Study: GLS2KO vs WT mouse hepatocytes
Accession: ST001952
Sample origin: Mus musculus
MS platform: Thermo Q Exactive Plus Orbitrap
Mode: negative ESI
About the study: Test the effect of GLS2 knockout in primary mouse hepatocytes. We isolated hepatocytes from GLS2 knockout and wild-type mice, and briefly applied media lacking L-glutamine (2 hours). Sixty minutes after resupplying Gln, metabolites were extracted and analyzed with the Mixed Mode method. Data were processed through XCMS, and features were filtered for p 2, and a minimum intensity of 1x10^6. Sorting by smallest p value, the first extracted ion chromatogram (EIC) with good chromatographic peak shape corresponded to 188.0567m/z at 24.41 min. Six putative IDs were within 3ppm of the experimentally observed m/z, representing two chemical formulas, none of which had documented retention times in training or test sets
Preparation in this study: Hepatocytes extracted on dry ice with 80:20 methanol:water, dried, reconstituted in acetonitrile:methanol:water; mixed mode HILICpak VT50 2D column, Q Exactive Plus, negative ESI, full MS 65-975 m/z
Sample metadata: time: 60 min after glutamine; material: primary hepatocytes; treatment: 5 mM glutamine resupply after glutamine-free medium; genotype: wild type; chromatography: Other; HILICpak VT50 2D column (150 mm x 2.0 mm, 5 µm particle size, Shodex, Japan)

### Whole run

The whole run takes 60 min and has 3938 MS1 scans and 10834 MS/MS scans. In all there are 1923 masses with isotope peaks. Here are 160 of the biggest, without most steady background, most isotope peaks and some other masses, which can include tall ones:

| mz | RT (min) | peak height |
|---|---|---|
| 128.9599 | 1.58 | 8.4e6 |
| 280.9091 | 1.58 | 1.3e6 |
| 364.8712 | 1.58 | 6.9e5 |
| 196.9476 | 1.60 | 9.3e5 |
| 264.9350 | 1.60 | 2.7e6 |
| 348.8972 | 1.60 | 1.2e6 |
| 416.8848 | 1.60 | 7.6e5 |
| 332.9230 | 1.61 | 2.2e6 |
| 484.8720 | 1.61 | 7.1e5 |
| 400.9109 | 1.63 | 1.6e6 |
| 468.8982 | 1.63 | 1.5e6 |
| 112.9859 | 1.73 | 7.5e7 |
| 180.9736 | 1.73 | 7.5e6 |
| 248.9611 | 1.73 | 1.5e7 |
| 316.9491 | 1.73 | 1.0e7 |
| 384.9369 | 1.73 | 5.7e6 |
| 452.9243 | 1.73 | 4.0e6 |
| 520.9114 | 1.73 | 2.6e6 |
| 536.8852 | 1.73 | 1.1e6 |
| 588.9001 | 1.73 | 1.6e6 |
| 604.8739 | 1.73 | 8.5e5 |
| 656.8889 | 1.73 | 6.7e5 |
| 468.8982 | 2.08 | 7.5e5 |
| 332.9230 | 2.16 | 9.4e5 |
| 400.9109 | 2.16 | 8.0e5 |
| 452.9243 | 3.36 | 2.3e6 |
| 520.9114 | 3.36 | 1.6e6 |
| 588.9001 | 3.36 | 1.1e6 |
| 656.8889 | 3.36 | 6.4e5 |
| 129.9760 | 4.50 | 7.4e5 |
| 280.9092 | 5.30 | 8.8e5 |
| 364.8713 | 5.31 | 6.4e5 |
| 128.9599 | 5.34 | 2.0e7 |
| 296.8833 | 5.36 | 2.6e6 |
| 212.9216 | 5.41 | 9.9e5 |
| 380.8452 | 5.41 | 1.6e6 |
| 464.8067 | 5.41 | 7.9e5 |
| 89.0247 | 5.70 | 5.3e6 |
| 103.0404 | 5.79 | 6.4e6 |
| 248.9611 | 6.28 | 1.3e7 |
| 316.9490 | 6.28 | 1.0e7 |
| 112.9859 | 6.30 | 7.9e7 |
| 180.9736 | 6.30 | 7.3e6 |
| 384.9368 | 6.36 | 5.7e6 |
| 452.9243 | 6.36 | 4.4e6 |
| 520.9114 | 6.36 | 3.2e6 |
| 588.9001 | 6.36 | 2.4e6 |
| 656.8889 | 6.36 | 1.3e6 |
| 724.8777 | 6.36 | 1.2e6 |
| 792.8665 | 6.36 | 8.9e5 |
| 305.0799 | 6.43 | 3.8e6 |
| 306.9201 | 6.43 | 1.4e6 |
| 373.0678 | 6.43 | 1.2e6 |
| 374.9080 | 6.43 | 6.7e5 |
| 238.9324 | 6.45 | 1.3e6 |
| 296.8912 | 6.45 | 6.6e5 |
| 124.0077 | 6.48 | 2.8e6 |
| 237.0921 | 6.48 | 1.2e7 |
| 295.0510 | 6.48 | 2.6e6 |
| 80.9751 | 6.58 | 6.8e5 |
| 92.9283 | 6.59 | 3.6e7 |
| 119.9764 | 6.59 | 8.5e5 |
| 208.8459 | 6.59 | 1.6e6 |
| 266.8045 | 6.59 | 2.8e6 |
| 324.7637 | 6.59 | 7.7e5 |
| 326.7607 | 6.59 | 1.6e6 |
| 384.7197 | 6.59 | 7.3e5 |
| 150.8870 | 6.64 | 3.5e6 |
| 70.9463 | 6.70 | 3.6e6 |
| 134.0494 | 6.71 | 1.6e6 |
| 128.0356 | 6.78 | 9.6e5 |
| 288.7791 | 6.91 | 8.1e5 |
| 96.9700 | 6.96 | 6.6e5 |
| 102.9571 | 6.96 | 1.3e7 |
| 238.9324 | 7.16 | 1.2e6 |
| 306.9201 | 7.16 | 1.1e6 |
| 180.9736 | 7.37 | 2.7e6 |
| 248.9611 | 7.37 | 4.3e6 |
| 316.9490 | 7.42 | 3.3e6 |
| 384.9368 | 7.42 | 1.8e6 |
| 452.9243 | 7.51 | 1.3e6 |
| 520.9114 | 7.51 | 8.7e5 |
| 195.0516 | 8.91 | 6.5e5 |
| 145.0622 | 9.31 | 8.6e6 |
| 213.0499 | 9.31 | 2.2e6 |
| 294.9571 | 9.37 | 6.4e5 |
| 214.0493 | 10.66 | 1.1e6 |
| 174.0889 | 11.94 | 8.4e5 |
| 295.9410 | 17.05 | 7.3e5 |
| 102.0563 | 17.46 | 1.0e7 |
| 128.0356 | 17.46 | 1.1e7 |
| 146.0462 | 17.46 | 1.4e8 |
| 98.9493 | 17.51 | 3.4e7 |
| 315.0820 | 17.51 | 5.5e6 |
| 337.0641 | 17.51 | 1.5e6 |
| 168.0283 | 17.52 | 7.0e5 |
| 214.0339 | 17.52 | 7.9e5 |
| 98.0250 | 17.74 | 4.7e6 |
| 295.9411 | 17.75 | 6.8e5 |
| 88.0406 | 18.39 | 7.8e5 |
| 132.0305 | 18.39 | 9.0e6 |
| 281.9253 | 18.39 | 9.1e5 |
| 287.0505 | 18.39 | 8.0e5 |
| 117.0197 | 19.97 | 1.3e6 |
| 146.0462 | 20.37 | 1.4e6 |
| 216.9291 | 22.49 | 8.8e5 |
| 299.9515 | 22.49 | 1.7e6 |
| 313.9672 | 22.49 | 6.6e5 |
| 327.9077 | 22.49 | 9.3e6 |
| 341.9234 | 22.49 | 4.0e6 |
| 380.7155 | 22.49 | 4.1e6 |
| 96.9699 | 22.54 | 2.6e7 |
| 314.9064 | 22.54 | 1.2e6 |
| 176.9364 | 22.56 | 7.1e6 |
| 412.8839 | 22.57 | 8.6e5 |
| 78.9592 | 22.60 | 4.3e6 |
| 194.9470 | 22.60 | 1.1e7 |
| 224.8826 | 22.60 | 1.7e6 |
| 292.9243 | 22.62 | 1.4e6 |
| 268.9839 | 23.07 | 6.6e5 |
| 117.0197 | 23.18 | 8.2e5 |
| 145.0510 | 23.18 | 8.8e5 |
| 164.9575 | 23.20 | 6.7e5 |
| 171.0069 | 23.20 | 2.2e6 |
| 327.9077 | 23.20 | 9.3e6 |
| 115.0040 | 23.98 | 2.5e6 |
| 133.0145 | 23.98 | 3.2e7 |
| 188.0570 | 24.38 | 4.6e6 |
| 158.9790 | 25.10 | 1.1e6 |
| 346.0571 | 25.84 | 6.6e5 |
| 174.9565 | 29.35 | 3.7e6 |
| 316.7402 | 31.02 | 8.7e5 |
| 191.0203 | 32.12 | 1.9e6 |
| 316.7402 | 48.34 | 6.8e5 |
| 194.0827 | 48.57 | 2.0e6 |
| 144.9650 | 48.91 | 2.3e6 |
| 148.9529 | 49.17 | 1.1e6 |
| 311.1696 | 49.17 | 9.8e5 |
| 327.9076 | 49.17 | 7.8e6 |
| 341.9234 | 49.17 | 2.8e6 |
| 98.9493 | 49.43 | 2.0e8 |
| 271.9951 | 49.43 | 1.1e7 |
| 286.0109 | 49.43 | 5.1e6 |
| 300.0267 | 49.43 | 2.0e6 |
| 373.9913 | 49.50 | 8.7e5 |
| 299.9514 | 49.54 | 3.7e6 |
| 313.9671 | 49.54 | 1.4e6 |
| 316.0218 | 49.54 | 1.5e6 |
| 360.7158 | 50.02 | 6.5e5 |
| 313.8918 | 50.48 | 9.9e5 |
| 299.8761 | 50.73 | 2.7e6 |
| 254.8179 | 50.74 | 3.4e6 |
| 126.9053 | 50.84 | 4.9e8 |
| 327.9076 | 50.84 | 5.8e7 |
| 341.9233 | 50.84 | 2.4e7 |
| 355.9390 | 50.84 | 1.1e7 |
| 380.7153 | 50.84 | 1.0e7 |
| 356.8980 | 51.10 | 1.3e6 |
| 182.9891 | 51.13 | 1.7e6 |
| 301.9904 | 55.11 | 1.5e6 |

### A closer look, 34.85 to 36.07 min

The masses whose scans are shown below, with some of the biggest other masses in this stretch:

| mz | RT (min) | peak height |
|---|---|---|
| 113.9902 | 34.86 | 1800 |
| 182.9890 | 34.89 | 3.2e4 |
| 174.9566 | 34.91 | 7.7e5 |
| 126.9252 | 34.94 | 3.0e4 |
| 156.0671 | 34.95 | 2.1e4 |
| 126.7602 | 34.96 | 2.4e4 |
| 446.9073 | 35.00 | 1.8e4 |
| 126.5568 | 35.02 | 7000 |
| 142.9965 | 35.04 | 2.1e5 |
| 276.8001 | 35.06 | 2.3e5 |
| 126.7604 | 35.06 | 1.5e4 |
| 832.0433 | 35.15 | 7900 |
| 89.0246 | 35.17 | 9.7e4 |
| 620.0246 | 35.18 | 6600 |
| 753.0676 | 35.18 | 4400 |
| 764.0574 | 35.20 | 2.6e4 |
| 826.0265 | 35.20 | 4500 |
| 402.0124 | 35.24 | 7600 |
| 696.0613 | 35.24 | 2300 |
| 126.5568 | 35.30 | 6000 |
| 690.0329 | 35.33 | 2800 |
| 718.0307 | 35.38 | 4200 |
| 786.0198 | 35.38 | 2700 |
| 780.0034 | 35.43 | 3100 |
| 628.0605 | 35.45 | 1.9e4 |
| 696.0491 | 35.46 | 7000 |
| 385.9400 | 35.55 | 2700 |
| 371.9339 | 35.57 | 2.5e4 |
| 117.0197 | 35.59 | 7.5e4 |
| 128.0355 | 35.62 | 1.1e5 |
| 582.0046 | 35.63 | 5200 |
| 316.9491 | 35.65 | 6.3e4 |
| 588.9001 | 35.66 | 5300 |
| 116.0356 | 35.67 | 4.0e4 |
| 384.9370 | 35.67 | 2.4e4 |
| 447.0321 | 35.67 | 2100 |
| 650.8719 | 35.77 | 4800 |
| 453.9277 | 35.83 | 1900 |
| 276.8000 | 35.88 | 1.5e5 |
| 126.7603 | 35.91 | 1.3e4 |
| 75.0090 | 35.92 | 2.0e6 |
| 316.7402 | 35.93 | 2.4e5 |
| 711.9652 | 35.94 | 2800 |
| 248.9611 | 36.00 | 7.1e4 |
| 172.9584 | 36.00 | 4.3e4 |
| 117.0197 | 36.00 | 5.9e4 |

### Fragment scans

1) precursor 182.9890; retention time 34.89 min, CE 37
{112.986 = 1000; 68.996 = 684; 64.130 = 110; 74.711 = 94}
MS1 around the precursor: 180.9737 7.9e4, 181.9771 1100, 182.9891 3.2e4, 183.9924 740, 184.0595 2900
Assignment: Composition C3HF6O2-; not identified further. Estimated probability 0.99. Class: Organooxygen compounds.
Peak formulas, by exact mass:
m/z 112.986 C2F3O2- (CHF3 lost)
m/z 68.996 CF3-

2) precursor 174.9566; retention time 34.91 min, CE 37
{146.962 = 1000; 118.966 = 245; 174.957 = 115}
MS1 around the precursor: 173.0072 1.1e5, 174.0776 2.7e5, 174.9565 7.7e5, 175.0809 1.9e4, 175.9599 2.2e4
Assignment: Likely inorganic or metal-containing ion. Estimated probability 0.80.

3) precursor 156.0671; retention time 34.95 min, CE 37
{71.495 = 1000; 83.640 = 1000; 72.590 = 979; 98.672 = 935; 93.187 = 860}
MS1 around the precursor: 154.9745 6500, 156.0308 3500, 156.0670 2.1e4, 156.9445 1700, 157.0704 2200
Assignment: Composition C7H10NO3-; not identified further. Another ion of the same compound would help confirm this. Some main peaks are unassigned, so the spectrum may be mixed.

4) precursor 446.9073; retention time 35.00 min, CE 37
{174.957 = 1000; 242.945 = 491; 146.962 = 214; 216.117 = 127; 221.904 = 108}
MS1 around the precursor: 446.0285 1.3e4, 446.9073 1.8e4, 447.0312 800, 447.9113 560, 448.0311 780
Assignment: Likely inorganic or metal-containing ion. Estimated probability 0.65.

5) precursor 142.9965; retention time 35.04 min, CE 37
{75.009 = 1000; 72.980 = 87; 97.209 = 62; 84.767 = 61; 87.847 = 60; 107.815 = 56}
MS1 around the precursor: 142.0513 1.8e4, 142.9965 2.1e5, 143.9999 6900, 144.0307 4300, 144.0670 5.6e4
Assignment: Tentatively Glycolic acid, O=C(O)CO (C2H4O3, [M-H+HCOONa]-). Another ion of the same compound would help confirm this. Estimated probability 0.58.
Peak formulas, by exact mass:
m/z 75.009 C2H3O3- (CHNaO2 lost)

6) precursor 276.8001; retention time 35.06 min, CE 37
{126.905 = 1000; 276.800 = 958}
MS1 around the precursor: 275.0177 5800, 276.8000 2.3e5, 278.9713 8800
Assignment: Likely inorganic or metal-containing ion. Estimated probability 0.65.

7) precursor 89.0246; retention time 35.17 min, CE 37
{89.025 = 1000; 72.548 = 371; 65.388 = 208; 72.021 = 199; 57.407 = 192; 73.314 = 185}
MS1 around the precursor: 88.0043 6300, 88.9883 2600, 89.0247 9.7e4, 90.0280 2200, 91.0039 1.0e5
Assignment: Composition C3H5O3-; not identified further. A better scan would help confirm this.

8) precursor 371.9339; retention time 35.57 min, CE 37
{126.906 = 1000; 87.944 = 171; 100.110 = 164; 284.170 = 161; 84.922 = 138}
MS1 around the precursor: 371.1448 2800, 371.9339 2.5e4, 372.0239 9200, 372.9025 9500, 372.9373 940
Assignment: Likely inorganic or metal-containing ion. Estimated probability 0.65.

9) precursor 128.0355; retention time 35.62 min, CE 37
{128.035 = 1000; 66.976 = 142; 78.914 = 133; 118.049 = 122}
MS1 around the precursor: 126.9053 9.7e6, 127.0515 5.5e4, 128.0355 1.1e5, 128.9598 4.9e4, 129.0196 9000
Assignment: Best ion formula, uncertain: C5H6NO3-.

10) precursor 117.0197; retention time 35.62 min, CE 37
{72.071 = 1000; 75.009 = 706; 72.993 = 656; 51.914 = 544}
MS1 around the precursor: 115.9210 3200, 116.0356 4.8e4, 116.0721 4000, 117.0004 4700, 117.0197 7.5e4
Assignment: Composition C4H5O4-; not identified further. Some main peaks are unassigned, so the spectrum may be mixed.

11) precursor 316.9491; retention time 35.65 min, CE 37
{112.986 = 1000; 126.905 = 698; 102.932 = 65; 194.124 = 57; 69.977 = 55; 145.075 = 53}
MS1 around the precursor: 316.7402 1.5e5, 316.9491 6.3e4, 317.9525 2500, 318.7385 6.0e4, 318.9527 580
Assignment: Likely inorganic or metal-containing ion. Estimated probability 0.65. The spectrum may be mixed.

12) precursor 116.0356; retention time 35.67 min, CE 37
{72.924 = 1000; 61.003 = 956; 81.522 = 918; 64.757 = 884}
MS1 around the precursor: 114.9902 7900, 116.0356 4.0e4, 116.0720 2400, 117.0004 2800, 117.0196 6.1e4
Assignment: Composition C4H6NO3-; not identified further. A better scan would help confirm this. Some main peaks are unassigned, so the spectrum may be mixed.

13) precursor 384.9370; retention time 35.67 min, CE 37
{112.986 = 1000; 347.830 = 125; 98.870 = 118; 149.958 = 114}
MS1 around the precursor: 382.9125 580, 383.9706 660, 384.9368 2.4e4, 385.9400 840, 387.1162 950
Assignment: Likely inorganic or metal-containing ion. Estimated probability 0.65.

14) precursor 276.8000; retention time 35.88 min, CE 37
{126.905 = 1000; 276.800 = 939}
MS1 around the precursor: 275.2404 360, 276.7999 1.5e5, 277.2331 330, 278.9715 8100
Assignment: Likely inorganic or metal-containing ion. Estimated probability 0.65.

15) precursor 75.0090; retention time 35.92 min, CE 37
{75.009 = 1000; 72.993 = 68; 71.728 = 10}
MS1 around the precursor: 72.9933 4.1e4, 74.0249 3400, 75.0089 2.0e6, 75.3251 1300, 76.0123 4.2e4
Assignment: Composition C2H3O3-; not identified further. May be an in-source fragment.

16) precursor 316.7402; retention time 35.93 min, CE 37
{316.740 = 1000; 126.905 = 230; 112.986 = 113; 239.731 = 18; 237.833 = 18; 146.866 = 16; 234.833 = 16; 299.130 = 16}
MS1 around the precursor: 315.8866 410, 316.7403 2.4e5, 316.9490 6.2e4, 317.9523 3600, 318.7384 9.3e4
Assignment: Likely inorganic or metal-containing ion. A better scan would help confirm this. Estimated probability 0.78.

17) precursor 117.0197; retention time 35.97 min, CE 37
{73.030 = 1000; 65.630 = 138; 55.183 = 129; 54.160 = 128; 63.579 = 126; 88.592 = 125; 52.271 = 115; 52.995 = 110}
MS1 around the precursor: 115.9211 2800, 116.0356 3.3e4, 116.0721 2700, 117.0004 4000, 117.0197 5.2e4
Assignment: Composition C4H5O4-; not identified further. A better scan would help confirm this. Estimated probability 0.98.
Peak formulas, by exact mass:
m/z 73.030 C3H5O2- (CO2 lost)

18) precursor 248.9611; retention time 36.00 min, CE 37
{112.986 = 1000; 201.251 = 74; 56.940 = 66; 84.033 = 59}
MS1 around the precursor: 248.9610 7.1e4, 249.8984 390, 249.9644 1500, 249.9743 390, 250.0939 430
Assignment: Likely inorganic or metal-containing ion. Estimated probability 0.65.

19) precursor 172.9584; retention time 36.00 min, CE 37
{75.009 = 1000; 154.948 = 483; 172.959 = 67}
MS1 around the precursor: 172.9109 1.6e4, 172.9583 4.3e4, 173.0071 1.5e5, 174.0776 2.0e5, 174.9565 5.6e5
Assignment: Mass differences fit H2O to 154.948. The spectrum may be mixed.

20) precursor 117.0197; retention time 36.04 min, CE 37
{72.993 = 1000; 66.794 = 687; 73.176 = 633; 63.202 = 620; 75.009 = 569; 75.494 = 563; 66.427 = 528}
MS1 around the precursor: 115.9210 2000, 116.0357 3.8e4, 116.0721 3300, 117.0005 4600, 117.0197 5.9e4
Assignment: Composition C4H5O4-; not identified further. Some main peaks are unassigned, so the spectrum may be mixed.

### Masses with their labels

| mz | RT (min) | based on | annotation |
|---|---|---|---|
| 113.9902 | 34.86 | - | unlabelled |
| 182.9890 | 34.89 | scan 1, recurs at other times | C3HF6O2- (perhaps background, or a peak's tail) |
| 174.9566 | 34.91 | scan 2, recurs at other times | probably an inorganic or metal-containing ion (perhaps background, or a peak's tail) |
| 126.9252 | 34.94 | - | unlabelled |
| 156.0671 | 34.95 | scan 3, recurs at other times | probably C7H10NO3- (the spectrum may be mixed) (perhaps background, or a peak's tail) |
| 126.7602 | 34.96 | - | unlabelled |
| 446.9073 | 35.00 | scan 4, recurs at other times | probably an inorganic or metal-containing ion (perhaps background, or a peak's tail) |
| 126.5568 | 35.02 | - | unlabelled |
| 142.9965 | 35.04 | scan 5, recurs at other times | tentatively Glycolic acid, C2H4O3 [M-H+HCOONa]- (perhaps background, or a peak's tail) |
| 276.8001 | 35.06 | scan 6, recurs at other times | probably an inorganic or metal-containing ion (perhaps background, or a peak's tail) |
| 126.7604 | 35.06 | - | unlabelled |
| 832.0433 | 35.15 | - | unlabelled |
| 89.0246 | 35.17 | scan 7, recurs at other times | probably C3H5O3- (perhaps background, or a peak's tail) |
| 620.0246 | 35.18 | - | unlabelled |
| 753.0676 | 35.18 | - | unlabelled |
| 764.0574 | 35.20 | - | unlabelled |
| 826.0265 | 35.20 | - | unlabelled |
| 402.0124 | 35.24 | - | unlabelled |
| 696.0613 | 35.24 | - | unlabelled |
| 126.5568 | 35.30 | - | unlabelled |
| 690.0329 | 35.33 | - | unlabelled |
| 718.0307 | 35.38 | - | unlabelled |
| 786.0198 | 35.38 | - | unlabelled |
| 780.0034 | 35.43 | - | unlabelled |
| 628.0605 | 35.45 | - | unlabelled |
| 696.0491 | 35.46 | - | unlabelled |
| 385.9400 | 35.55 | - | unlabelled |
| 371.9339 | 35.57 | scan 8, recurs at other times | probably an inorganic or metal-containing ion (perhaps background, or a peak's tail) |
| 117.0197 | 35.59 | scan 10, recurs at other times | probably C4H5O4- (the spectrum may be mixed) (perhaps background, or a peak's tail) |
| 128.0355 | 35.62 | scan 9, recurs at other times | tentatively C5H6NO3- (perhaps background, or a peak's tail) |
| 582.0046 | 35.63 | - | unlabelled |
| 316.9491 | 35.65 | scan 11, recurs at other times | probably an inorganic or metal-containing ion (perhaps background, or a peak's tail) |
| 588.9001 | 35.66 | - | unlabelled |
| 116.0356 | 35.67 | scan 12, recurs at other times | probably C4H6NO3- (the spectrum may be mixed) (perhaps background, or a peak's tail) |
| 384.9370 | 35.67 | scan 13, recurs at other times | probably an inorganic or metal-containing ion (perhaps background, or a peak's tail) |
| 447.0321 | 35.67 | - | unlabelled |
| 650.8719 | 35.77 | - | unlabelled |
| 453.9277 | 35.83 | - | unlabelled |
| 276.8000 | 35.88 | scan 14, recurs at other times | probably an inorganic or metal-containing ion (perhaps background, or a peak's tail) |
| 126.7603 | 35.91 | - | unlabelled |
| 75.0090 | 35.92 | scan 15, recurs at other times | probably C2H3O3- (perhaps background, or a peak's tail) |
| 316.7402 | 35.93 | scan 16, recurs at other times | probably an inorganic or metal-containing ion (perhaps background, or a peak's tail) |
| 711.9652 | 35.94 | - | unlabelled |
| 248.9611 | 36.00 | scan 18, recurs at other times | probably an inorganic or metal-containing ion (perhaps background, or a peak's tail) |
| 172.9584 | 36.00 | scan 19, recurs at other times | unlabelled (perhaps background, or a peak's tail) |
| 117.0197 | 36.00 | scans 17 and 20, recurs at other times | probably C4H5O4- (perhaps background, or a peak's tail) |